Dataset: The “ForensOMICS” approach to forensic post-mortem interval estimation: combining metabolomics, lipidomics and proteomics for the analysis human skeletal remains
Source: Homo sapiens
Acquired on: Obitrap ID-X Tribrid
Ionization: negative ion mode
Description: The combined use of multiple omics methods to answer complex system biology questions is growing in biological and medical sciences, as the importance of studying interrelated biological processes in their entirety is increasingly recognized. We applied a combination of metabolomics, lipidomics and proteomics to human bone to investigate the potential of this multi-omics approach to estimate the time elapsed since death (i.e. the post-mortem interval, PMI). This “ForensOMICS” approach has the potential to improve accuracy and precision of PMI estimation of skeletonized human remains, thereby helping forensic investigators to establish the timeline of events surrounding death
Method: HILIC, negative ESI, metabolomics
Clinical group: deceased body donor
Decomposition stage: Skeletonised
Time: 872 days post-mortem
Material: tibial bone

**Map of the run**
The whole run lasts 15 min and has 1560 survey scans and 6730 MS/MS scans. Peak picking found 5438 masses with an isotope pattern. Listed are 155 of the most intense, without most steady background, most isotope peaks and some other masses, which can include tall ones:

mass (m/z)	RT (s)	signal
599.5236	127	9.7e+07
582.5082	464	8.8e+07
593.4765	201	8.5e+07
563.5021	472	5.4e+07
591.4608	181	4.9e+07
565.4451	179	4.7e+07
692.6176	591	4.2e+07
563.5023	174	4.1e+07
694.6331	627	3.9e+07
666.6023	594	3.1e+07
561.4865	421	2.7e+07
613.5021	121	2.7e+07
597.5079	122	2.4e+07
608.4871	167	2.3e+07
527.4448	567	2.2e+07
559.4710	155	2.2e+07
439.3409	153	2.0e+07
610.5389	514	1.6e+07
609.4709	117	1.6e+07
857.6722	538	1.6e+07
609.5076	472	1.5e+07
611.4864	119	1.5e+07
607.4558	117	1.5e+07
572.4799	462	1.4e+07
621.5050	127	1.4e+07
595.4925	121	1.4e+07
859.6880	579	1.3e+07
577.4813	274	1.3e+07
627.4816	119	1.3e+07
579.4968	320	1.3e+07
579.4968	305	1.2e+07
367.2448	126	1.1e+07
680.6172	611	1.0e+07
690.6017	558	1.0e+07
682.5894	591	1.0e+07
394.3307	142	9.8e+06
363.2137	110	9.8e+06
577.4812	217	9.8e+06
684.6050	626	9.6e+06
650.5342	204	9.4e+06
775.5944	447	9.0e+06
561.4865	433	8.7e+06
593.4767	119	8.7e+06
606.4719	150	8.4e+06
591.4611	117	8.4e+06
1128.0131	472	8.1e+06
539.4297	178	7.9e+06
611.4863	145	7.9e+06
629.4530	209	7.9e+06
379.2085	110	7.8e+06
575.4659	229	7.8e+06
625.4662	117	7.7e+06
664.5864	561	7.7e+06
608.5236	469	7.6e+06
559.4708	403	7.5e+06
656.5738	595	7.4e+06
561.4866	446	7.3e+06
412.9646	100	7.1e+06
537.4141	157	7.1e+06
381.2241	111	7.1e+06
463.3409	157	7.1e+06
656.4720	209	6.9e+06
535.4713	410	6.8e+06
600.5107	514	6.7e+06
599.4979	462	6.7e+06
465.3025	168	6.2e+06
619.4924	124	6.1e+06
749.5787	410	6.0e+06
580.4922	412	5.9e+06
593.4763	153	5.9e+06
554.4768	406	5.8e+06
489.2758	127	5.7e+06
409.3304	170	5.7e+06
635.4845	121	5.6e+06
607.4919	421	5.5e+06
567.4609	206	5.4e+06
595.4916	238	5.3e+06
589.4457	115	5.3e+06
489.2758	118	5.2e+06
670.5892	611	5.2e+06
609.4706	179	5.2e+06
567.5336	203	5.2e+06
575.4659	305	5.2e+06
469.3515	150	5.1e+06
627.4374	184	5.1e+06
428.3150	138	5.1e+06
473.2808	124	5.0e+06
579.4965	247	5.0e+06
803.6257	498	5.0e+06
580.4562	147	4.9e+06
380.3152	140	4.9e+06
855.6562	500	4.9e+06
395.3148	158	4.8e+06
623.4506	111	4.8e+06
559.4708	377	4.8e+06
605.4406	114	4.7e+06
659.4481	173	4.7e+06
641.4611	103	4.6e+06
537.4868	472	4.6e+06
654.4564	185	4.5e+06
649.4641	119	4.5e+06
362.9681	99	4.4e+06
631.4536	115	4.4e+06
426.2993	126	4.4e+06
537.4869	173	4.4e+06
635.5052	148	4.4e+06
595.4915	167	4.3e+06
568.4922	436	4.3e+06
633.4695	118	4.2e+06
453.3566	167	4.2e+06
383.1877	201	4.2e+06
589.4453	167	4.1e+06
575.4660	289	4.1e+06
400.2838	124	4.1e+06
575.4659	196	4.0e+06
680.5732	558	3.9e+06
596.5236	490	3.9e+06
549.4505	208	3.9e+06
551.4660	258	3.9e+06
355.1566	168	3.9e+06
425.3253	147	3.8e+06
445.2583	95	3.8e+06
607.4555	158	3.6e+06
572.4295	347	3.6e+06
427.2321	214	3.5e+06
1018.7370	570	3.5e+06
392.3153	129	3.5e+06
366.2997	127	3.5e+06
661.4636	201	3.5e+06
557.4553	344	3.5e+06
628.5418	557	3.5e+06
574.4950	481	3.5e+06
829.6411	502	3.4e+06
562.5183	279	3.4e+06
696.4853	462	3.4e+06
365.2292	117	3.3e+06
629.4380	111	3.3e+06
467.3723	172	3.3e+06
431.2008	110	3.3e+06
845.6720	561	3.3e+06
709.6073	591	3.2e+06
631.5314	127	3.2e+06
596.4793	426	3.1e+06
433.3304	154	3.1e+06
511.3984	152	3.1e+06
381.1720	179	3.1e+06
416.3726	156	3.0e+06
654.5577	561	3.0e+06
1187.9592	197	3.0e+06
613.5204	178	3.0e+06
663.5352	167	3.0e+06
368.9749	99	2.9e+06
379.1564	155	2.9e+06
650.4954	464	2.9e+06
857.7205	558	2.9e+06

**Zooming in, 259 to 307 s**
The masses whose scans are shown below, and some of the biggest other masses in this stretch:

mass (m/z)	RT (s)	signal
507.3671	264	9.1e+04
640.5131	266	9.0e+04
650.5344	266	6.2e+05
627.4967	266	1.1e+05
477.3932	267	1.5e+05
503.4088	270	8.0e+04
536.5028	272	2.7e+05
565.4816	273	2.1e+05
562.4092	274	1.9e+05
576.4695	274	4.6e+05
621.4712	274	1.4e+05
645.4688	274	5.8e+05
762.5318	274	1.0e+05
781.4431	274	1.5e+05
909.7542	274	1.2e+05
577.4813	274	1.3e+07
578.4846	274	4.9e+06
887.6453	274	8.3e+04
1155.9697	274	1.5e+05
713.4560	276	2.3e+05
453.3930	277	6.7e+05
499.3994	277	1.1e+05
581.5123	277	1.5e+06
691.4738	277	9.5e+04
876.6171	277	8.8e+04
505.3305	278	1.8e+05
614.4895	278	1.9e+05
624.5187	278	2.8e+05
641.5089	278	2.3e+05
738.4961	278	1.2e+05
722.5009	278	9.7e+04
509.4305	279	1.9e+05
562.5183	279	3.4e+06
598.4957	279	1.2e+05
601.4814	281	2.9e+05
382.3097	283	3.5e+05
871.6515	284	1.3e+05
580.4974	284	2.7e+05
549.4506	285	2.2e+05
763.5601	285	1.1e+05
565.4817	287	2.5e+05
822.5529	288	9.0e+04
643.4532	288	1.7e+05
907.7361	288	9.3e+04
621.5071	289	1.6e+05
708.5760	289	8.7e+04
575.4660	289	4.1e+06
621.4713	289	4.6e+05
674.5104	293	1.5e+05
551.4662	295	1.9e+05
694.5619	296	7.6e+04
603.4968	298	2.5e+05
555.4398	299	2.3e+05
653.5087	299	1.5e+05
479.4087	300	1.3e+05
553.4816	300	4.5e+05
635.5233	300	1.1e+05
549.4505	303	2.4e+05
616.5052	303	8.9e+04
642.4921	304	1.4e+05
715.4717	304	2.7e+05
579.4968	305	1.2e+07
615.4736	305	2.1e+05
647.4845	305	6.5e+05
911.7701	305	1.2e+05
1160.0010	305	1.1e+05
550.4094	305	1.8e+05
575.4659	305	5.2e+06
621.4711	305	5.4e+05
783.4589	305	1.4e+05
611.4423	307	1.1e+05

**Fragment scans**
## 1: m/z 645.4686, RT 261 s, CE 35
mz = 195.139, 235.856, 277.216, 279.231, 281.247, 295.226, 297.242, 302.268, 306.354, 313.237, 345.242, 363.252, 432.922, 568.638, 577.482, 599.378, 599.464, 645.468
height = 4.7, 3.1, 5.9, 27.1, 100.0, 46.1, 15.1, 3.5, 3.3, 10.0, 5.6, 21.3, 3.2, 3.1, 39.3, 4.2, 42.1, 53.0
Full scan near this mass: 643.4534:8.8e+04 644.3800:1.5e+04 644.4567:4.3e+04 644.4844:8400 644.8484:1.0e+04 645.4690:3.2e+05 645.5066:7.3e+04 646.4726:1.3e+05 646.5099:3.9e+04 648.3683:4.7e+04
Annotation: Tentative composition C37H66NaO7-. This ion alone may not settle the call.
Peaks: 645.468: C37H66NaO7- precursor | 599.464: C36H64NaO5- (loss of CH2O2) | 195.139: C12H19O2-

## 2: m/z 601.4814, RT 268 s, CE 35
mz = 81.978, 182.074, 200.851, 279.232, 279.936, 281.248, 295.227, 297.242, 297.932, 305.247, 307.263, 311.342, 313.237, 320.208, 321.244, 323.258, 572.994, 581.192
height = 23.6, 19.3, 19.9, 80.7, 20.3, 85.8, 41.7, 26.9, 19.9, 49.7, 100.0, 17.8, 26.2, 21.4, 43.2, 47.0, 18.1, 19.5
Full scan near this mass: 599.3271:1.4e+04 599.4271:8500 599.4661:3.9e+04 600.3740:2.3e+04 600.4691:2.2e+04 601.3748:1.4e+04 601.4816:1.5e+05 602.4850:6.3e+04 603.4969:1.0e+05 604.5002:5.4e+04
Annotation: Likely formula C38H66O5 ([M-H]-, ion C38H65O5-). A better scan would help confirm this.
Peaks: 323.258: C20H35O3- | 321.244: C20H33O3- | 313.237: C18H33O4- | 307.263: C20H35O2- | 305.247: C20H33O2- | 297.242: C18H33O3- | 295.227: C18H31O3- | 281.248: C18H33O2- | 279.232: C18H31O2-

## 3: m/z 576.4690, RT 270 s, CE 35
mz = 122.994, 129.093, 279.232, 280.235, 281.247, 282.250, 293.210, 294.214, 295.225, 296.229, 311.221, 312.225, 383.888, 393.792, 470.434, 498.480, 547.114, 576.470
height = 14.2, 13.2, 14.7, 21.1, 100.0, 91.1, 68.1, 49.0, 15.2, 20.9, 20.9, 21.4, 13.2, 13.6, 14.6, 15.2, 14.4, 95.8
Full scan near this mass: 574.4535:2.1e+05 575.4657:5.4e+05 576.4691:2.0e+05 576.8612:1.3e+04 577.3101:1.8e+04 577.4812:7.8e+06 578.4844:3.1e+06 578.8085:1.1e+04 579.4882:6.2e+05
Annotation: Tentative composition C36H63O5-. The selected precursor is its M+1 isotope peak.

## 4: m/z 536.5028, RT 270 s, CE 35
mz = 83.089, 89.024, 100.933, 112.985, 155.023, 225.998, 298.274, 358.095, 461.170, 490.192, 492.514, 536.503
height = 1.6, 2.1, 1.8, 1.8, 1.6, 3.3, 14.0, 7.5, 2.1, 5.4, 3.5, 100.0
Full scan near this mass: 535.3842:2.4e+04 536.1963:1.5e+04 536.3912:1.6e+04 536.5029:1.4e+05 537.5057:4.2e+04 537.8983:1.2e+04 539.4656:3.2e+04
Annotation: Likely formula C34H67NO3 ([M-H]-, ion C34H66NO3-).

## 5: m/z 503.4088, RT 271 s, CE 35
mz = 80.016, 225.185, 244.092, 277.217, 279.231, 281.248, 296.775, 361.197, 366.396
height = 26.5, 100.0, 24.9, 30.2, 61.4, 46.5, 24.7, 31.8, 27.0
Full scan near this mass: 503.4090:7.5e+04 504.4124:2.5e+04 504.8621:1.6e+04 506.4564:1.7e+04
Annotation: Tentative composition C32H55O4-.
Peaks: 281.248: C18H33O2- | 279.231: C18H31O2- | 277.217: C18H29O2- | 225.185: C14H25O2-

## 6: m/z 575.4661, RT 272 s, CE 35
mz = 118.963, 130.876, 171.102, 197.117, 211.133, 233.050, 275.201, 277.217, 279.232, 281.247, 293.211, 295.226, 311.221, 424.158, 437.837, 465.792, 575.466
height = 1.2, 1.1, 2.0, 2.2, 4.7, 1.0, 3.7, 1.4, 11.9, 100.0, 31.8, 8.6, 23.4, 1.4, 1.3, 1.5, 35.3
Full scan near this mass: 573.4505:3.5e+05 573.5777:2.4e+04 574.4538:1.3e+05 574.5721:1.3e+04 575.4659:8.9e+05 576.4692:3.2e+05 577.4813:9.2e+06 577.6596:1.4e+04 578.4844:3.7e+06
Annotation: Tentative composition C36H63O5-. Likely class: Fatty Acyls.
Peaks: 575.466: C36H63O5- precursor | 311.221: C18H31O4- | 295.226: C18H31O3- | 293.211: C18H29O3- | 281.247: C18H33O2- | 279.232: C18H31O2- | 211.133: C12H19O3-

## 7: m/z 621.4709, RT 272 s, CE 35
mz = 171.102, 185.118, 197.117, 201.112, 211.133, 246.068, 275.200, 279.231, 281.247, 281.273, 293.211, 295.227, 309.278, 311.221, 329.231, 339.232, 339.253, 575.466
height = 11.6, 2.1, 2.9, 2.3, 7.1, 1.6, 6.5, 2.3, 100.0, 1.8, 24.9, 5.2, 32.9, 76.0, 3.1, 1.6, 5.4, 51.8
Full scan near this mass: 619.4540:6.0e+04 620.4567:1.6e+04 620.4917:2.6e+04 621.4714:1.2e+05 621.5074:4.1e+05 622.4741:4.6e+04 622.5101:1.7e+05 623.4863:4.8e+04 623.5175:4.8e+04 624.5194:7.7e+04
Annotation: Tentative composition C37H65O7-. The spectrum may be mixed.
Peaks: 575.466: C36H63O5- (loss of CH2O2) | 339.253: C20H35O4- | 311.221: C18H31O4- | 309.278: C20H37O2- | 295.227: C18H31O3- | 293.211: C18H29O3- | 281.247: C18H33O2- | 275.200: C18H27O2- | 211.133: C12H19O3- | 171.102: C9H15O3-

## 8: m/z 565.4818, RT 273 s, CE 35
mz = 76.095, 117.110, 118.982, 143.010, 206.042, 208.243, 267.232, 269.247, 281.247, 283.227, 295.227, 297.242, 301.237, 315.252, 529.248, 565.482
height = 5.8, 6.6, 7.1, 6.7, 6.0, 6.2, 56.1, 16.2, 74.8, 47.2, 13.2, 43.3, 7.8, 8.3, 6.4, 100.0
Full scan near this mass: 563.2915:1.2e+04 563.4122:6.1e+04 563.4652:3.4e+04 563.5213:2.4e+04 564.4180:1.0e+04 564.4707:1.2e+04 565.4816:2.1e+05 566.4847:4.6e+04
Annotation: Ion formula C35H65O5-; adduct and structure open. Likely class: Fatty Acyls.
Peaks: 565.482: C35H65O5- precursor | 315.252: C18H35O4- | 301.237: C17H33O4- | 297.242: C18H33O3- | 295.227: C18H31O3- | 283.227: C17H31O3- | 281.247: C18H33O2- | 269.247: C17H33O2- | 267.232: C17H31O2-

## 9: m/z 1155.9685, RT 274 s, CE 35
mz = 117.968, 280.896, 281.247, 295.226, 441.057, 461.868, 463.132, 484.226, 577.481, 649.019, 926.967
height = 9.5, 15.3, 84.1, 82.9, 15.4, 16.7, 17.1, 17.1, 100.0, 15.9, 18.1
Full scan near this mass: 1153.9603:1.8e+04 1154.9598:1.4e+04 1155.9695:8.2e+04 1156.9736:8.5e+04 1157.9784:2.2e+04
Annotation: Ion formula C72H131O10-; adduct and structure open. This ion alone may not settle the call.

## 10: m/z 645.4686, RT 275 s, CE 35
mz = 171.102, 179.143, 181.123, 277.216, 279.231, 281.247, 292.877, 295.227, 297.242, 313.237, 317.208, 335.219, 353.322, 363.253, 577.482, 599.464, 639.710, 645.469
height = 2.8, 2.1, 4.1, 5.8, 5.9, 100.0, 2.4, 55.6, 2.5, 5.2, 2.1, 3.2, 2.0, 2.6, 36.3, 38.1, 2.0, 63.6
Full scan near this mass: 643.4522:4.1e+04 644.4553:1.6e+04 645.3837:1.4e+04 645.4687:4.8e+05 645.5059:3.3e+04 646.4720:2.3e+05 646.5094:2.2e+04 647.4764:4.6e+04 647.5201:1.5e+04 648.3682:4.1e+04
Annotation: Ion formula C37H66NaO7-; adduct and structure open. Likely class: Fatty Acyls. This ion alone may not settle the call.
Peaks: 645.469: C37H66NaO7- precursor | 599.464: C36H64NaO5- (loss of CH2O2) | 181.123: C11H17O2-

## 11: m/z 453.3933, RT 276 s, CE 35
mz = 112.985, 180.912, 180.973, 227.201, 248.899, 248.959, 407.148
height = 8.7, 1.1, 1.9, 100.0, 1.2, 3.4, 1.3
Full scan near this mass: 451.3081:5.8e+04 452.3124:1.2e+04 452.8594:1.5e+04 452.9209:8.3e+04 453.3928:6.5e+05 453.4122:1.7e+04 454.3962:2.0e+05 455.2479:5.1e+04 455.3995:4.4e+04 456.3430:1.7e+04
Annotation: Formula candidates: C28H53O4- 0.52. If right, neutral C28H54O4, [M-H]-.

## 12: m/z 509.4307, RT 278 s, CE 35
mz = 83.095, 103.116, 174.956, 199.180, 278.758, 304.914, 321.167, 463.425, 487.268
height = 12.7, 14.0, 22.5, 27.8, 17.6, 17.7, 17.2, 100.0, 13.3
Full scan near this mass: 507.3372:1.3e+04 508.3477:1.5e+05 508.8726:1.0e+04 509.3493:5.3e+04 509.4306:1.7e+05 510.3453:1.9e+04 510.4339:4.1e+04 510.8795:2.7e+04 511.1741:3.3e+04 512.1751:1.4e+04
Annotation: Formula candidates: C30H57N2O4- 0.16. Losses from the precursor: CH2O2 to 463.425.

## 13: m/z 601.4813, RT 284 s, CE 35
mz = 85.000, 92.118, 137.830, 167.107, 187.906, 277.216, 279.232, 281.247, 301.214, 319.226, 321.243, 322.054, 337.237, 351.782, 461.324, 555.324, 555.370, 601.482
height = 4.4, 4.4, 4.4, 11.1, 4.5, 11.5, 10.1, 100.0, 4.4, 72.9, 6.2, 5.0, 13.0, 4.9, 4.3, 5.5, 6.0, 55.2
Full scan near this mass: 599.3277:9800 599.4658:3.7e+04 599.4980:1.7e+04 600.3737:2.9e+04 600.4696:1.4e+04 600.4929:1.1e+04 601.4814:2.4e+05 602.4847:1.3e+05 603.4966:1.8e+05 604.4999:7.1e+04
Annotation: Ion formula C38H65O5-; adduct and structure open.
Peaks: 601.482: C38H65O5- precursor | 461.324: C28H45O5- (loss of C10H20) | 337.237: C20H33O4- | 321.243: C20H33O3- | 319.226: C20H31O3- | 301.214: C20H29O2- | 281.247: C18H33O2- | 279.232: C18H31O2- | 277.216: C18H29O2- | 167.107: C10H15O2-

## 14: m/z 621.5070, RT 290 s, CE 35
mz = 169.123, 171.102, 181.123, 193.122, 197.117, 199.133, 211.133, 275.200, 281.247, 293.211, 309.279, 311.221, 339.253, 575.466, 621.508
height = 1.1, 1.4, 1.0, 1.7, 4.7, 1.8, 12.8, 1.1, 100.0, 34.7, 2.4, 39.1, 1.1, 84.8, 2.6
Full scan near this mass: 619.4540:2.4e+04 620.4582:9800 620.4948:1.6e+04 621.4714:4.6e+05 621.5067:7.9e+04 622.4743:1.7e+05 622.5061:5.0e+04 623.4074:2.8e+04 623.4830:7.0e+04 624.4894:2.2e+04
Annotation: Tentative composition C38H69O6-. The spectrum may be mixed.
Peaks: 621.508: C38H69O6- precursor | 575.466: C36H63O5- (loss of C2H6O) | 311.221: C18H31O4- | 293.211: C18H29O3- | 281.247: C18H33O2- | 211.133: C12H19O3- | 197.117: C11H17O3-

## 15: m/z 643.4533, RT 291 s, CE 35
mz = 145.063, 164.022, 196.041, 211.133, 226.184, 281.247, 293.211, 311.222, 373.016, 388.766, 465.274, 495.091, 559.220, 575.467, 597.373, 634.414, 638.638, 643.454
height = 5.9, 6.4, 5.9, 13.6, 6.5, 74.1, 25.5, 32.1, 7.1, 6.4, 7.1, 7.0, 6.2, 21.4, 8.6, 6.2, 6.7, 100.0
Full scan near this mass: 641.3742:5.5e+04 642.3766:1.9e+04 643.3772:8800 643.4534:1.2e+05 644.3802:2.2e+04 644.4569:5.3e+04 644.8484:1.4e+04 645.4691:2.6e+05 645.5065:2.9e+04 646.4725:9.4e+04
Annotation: Tentative composition C37H64NaO7-. This ion alone may not settle the call.
Peaks: 643.454: C37H64NaO7- precursor | 211.133: C12H19O3- | 145.063: C8H10NaO-

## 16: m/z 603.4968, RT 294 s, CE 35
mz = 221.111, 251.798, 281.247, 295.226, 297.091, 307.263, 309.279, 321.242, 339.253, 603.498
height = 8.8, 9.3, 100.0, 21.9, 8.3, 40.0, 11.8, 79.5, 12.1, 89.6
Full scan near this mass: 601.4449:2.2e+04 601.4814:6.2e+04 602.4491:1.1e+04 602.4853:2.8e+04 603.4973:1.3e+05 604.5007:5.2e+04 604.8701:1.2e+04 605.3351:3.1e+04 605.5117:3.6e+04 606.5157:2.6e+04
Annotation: Ion formula C38H67O5-; adduct and structure open.
Peaks: 603.498: C38H67O5- precursor | 339.253: C20H35O4- | 321.242: C20H33O3- | 309.279: C20H37O2- | 307.263: C20H35O2- | 295.226: C18H31O3- | 281.247: C18H33O2-

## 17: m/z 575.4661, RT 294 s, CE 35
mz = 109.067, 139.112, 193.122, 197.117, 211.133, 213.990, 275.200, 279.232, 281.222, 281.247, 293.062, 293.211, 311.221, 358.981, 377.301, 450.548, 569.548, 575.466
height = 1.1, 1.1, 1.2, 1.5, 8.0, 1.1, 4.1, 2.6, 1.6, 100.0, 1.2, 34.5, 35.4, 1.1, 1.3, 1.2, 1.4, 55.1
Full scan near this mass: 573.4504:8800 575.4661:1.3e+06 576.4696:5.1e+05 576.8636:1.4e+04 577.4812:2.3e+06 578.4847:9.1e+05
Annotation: Ion formula C34H64NaO5-; adduct and structure open. This ion alone may not settle the call.
Peaks: 575.466: C34H64NaO5- precursor | 211.133: C12H19O3-

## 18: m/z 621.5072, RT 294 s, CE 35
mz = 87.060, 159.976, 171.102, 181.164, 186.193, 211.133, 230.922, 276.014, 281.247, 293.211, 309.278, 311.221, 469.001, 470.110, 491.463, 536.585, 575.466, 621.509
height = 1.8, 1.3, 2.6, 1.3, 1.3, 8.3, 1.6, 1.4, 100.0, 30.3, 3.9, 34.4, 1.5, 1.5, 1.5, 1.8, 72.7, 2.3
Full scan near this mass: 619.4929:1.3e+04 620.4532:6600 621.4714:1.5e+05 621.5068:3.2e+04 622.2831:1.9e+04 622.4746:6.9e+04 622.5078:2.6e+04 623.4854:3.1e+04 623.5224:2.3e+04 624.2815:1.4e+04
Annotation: Tentative composition C38H69O6-. The spectrum may be mixed.
Peaks: 621.509: C38H69O6- precursor | 575.466: C36H63O5- (loss of C2H6O) | 311.221: C18H31O4- | 293.211: C18H29O3- | 281.247: C18H33O2- | 211.133: C12H19O3-

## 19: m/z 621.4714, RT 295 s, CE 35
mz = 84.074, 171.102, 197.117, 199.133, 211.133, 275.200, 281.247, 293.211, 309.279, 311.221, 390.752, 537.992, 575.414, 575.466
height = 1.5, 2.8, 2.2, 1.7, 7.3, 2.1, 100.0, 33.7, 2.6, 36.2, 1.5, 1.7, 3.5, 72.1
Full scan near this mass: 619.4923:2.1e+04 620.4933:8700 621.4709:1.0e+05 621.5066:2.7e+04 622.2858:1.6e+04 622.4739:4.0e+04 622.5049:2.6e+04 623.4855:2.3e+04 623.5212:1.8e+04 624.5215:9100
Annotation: Tentative composition C37H65O7-.
Peaks: 575.466: C36H63O5- (loss of CH2O2) | 311.221: C18H31O4- | 293.211: C18H29O3- | 281.247: C18H33O2- | 211.133: C12H19O3-

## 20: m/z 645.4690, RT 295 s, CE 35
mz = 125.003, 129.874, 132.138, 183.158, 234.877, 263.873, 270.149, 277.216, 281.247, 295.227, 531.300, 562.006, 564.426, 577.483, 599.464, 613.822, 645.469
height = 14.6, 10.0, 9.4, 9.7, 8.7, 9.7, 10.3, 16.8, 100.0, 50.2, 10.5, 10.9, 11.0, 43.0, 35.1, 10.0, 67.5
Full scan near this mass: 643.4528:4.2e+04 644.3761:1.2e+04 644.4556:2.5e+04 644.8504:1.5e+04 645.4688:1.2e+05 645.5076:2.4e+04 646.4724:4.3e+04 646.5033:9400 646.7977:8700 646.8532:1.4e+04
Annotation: Ion formula C37H66NaO7-; adduct and structure open. This ion alone may not settle the call.
Peaks: 645.469: C37H66NaO7- precursor | 599.464: C36H64NaO5- (loss of CH2O2)

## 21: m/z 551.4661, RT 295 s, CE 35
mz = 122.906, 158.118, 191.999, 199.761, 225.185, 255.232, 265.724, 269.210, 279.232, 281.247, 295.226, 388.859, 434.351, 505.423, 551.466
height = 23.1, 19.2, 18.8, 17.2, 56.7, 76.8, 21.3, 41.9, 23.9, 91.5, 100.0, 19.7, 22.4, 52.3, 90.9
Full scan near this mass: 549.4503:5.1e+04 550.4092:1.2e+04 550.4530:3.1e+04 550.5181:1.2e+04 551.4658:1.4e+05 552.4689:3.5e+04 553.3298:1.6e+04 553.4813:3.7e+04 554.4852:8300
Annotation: Likely formula C34H64O5 ([M-H]-, ion C34H63O5-).
Peaks: 551.466: C34H63O5- precursor | 505.423: C32H57O4- (loss of C2H6O) | 295.226: C18H31O3- | 281.247: C18H33O2- | 279.232: C18H31O2- | 269.210: C16H29O3- | 255.232: C16H31O2- | 225.185: C14H25O2-

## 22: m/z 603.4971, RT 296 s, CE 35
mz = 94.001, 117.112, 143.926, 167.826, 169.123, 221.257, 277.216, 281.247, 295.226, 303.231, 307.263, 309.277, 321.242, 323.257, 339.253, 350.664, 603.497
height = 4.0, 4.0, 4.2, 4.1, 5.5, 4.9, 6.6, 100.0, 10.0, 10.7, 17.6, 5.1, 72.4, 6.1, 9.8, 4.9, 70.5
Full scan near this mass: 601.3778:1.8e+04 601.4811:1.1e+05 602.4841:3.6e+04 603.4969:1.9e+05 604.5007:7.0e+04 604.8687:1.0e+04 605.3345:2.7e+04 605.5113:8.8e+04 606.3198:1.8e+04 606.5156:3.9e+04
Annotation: Ion formula C38H67O5-; adduct and structure open.
Peaks: 603.497: C38H67O5- precursor | 339.253: C20H35O4- | 323.257: C20H35O3- | 321.242: C20H33O3- | 309.277: C20H37O2- | 307.263: C20H35O2- | 303.231: C20H31O2- | 295.226: C18H31O3- | 281.247: C18H33O2- | 277.216: C18H29O2- | 169.123: C10H17O2-

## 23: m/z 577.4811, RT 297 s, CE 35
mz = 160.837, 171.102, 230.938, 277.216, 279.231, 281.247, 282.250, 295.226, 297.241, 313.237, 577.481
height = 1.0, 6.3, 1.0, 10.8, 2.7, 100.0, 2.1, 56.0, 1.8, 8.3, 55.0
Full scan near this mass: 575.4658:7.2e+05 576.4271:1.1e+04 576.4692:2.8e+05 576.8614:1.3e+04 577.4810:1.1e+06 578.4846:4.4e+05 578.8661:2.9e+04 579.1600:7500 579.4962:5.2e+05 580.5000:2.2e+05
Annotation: Ion formula C36H65O5-; adduct and structure open. Likely class: Fatty Acyls.
Peaks: 577.481: C36H65O5- precursor | 313.237: C18H33O4- | 295.226: C18H31O3- | 281.247: C18H33O2- | 277.216: C18H29O2- | 171.102: C9H15O3-

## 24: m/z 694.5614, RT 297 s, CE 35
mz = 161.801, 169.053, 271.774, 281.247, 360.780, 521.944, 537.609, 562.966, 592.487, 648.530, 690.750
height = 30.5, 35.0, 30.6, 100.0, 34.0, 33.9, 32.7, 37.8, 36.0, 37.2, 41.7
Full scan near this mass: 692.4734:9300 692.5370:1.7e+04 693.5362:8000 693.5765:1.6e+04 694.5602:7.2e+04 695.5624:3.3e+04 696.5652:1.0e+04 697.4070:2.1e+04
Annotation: Reads as inorganic or metal-containing ion.

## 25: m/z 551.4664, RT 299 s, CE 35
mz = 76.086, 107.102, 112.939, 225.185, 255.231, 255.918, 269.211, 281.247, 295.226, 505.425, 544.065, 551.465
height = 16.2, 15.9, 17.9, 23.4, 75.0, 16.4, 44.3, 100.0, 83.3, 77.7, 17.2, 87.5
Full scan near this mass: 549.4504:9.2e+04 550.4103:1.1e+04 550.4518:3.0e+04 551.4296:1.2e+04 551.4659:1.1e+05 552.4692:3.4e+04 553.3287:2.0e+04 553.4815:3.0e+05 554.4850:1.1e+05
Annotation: Ion formula C34H63O5-; adduct and structure open.
Peaks: 551.465: C34H63O5- precursor | 505.425: C32H57O4- (loss of C2H6O) | 295.226: C18H31O3- | 281.247: C18H33O2- | 269.211: C16H29O3- | 255.231: C16H31O2- | 225.185: C14H25O2-

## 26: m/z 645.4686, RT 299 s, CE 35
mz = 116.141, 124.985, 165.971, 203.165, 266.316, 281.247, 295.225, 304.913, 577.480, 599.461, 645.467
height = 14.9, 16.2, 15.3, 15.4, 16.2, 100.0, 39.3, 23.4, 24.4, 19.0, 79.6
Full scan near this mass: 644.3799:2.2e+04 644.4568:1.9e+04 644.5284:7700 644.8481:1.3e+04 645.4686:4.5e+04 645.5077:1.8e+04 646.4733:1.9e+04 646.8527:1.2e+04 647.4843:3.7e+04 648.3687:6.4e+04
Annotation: Appears at about the same time as scan 23, and together they fit one molecule, C36H66O5, as [M-H]- there and [M-H+HCOONa]- here. That would make the ion C37H66NaO7-.
Peaks: 645.467: C37H66NaO7- precursor | 599.461: C36H64NaO5- (loss of CH2O2) | 203.165: C11H23O3- | 124.985: C3H2NaO4-

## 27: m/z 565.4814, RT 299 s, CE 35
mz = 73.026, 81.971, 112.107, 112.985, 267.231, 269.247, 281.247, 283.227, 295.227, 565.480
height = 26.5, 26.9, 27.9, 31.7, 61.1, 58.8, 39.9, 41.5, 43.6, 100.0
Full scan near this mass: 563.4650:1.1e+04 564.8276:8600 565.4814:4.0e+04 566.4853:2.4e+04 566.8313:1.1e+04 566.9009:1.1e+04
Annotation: Ion formula C35H65O5-; adduct and structure open.
Peaks: 565.480: C35H65O5- precursor | 295.227: C18H31O3- | 283.227: C17H31O3- | 281.247: C18H33O2- | 269.247: C17H33O2- | 267.231: C17H31O2-

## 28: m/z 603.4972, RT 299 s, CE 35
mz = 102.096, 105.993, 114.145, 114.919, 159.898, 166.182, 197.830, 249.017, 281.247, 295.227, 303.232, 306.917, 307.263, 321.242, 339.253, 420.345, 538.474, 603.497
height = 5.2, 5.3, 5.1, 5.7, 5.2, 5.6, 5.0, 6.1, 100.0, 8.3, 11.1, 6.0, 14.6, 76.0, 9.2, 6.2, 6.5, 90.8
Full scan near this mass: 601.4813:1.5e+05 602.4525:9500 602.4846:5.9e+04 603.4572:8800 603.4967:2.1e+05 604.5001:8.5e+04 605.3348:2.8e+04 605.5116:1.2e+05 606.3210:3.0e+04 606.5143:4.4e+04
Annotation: Ion formula C38H67O5-; adduct and structure open.
Peaks: 603.497: C38H67O5- precursor | 339.253: C20H35O4- | 321.242: C20H33O3- | 307.263: C20H35O2- | 303.232: C20H31O2- | 295.227: C18H31O3- | 281.247: C18H33O2-

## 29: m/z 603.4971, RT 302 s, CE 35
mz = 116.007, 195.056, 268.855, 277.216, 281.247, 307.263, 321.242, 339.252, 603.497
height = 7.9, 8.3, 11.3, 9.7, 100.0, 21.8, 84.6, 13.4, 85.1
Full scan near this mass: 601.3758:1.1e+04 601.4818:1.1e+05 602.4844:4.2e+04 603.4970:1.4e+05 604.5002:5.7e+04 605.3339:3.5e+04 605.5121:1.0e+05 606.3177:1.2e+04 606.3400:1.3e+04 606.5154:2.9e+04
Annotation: Ion formula C38H67O5-; adduct and structure open.
Peaks: 603.497: C38H67O5- precursor | 339.252: C20H35O4- | 321.242: C20H33O3- | 307.263: C20H35O2- | 281.247: C18H33O2- | 277.216: C18H29O2-

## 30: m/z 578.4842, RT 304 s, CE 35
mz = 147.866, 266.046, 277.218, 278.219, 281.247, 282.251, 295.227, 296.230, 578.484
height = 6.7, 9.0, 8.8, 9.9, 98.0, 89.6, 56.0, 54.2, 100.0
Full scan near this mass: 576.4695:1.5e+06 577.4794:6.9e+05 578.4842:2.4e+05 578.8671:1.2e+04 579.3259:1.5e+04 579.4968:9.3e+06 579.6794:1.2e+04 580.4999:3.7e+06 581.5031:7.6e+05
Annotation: Tentative composition C36H65O5-. The selected precursor is its M+1 isotope peak.

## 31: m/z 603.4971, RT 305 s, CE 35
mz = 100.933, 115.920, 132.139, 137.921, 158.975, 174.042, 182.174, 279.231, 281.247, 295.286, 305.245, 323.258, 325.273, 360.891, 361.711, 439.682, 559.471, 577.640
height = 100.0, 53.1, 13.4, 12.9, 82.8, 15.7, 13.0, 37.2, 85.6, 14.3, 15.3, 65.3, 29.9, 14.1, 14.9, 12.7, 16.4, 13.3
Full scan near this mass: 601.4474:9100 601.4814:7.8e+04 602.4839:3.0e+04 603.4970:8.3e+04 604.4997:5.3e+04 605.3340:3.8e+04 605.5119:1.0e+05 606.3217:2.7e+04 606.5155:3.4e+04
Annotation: Ion formula C38H67O5-; adduct and structure open. A better scan would help confirm this. Much of the strong signal is not assigned to this ion.

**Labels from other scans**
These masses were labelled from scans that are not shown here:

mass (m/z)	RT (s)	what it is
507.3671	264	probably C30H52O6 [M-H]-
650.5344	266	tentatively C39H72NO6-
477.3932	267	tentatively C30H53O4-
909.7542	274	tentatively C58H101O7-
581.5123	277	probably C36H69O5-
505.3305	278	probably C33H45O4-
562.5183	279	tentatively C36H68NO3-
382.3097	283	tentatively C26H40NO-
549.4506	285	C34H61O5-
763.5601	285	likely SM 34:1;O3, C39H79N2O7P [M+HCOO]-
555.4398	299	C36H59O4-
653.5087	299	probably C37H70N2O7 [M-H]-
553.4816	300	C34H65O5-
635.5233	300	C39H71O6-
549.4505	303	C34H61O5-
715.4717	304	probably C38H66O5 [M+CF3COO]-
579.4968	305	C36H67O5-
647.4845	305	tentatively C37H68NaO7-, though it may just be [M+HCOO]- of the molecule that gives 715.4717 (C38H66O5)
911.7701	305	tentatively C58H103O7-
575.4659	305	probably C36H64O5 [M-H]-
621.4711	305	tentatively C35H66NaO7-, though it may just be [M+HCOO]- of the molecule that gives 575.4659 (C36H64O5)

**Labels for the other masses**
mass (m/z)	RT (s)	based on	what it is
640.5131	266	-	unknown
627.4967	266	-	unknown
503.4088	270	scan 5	tentatively C32H55O4-
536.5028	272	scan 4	probably C34H67NO3 [M-H]-
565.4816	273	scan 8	C35H65O5-
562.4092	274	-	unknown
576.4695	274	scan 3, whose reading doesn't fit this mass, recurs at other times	unknown (perhaps background, or a peak's tail)
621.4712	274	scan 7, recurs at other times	tentatively C37H65O7- (the spectrum may be mixed) (perhaps background, or a peak's tail)
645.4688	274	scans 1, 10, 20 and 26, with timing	probably [M-H+HCOONa]- of the molecule that gives 577.4813 (C36H66O5)
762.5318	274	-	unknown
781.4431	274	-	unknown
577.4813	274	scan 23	C36H65O5-, which with 645.4688, 691.4738 and 1155.9697 fits [M-H]- of C36H66O5
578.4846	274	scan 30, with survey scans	probably an isotope peak of 577.4813
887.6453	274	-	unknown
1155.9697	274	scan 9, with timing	probably [2M-H]- of the molecule that gives 577.4813 (C36H66O5)
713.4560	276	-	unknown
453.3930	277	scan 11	unknown
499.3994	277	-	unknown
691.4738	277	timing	probably [M+CF3COO]- of the molecule that gives 577.4813 (C36H66O5)
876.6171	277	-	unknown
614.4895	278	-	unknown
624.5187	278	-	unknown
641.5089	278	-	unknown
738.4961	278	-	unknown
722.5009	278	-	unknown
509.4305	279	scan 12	unknown
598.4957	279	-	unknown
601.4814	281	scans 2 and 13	probably C38H66O5 [M-H]-
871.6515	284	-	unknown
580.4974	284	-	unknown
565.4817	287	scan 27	C35H65O5-
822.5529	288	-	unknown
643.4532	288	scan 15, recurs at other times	tentatively C37H64NaO7- (perhaps background, or a peak's tail)
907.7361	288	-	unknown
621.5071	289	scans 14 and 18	tentatively C38H69O6- (the spectrum may be mixed)
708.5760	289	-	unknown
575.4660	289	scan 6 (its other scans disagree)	tentatively C36H63O5-
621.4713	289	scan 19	tentatively C37H65O7-
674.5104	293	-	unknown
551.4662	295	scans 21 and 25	probably C34H64O5 [M-H]-
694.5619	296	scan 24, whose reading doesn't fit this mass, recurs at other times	unknown (perhaps background, or a peak's tail)
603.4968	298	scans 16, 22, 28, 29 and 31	C38H67O5-
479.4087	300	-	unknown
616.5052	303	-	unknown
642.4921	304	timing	probably [M+NO3]- of the molecule that gives 579.4968 (C36H68O5)
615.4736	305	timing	probably [M+Cl]- of the molecule that gives 579.4968 (C36H68O5)
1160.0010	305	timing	probably [2M-H]- of the molecule that gives 579.4968 (C36H68O5)
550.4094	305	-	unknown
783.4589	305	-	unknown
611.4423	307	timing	probably [M+Cl]- of the molecule that gives 575.4659 (C36H64O5)

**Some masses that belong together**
- At 274 s, 4 masses probably come from one molecule, C36H66O5: 577.4813 [M-H]-, 645.4688 [M-H+HCOONa]-, 691.4738 [M+CF3COO]- and 1155.9697 [2M-H]-.
- At 305 s, 4 masses probably come from one molecule, C36H68O5: 579.4968 [M-H]-, 615.4736 [M+Cl]-, 642.4921 [M+NO3]- and 1160.0010 [2M-H]-.
- At 305 s, 2 masses probably come from one molecule, C36H64O5: 575.4659 [M-H]- and 611.4423 [M+Cl]-.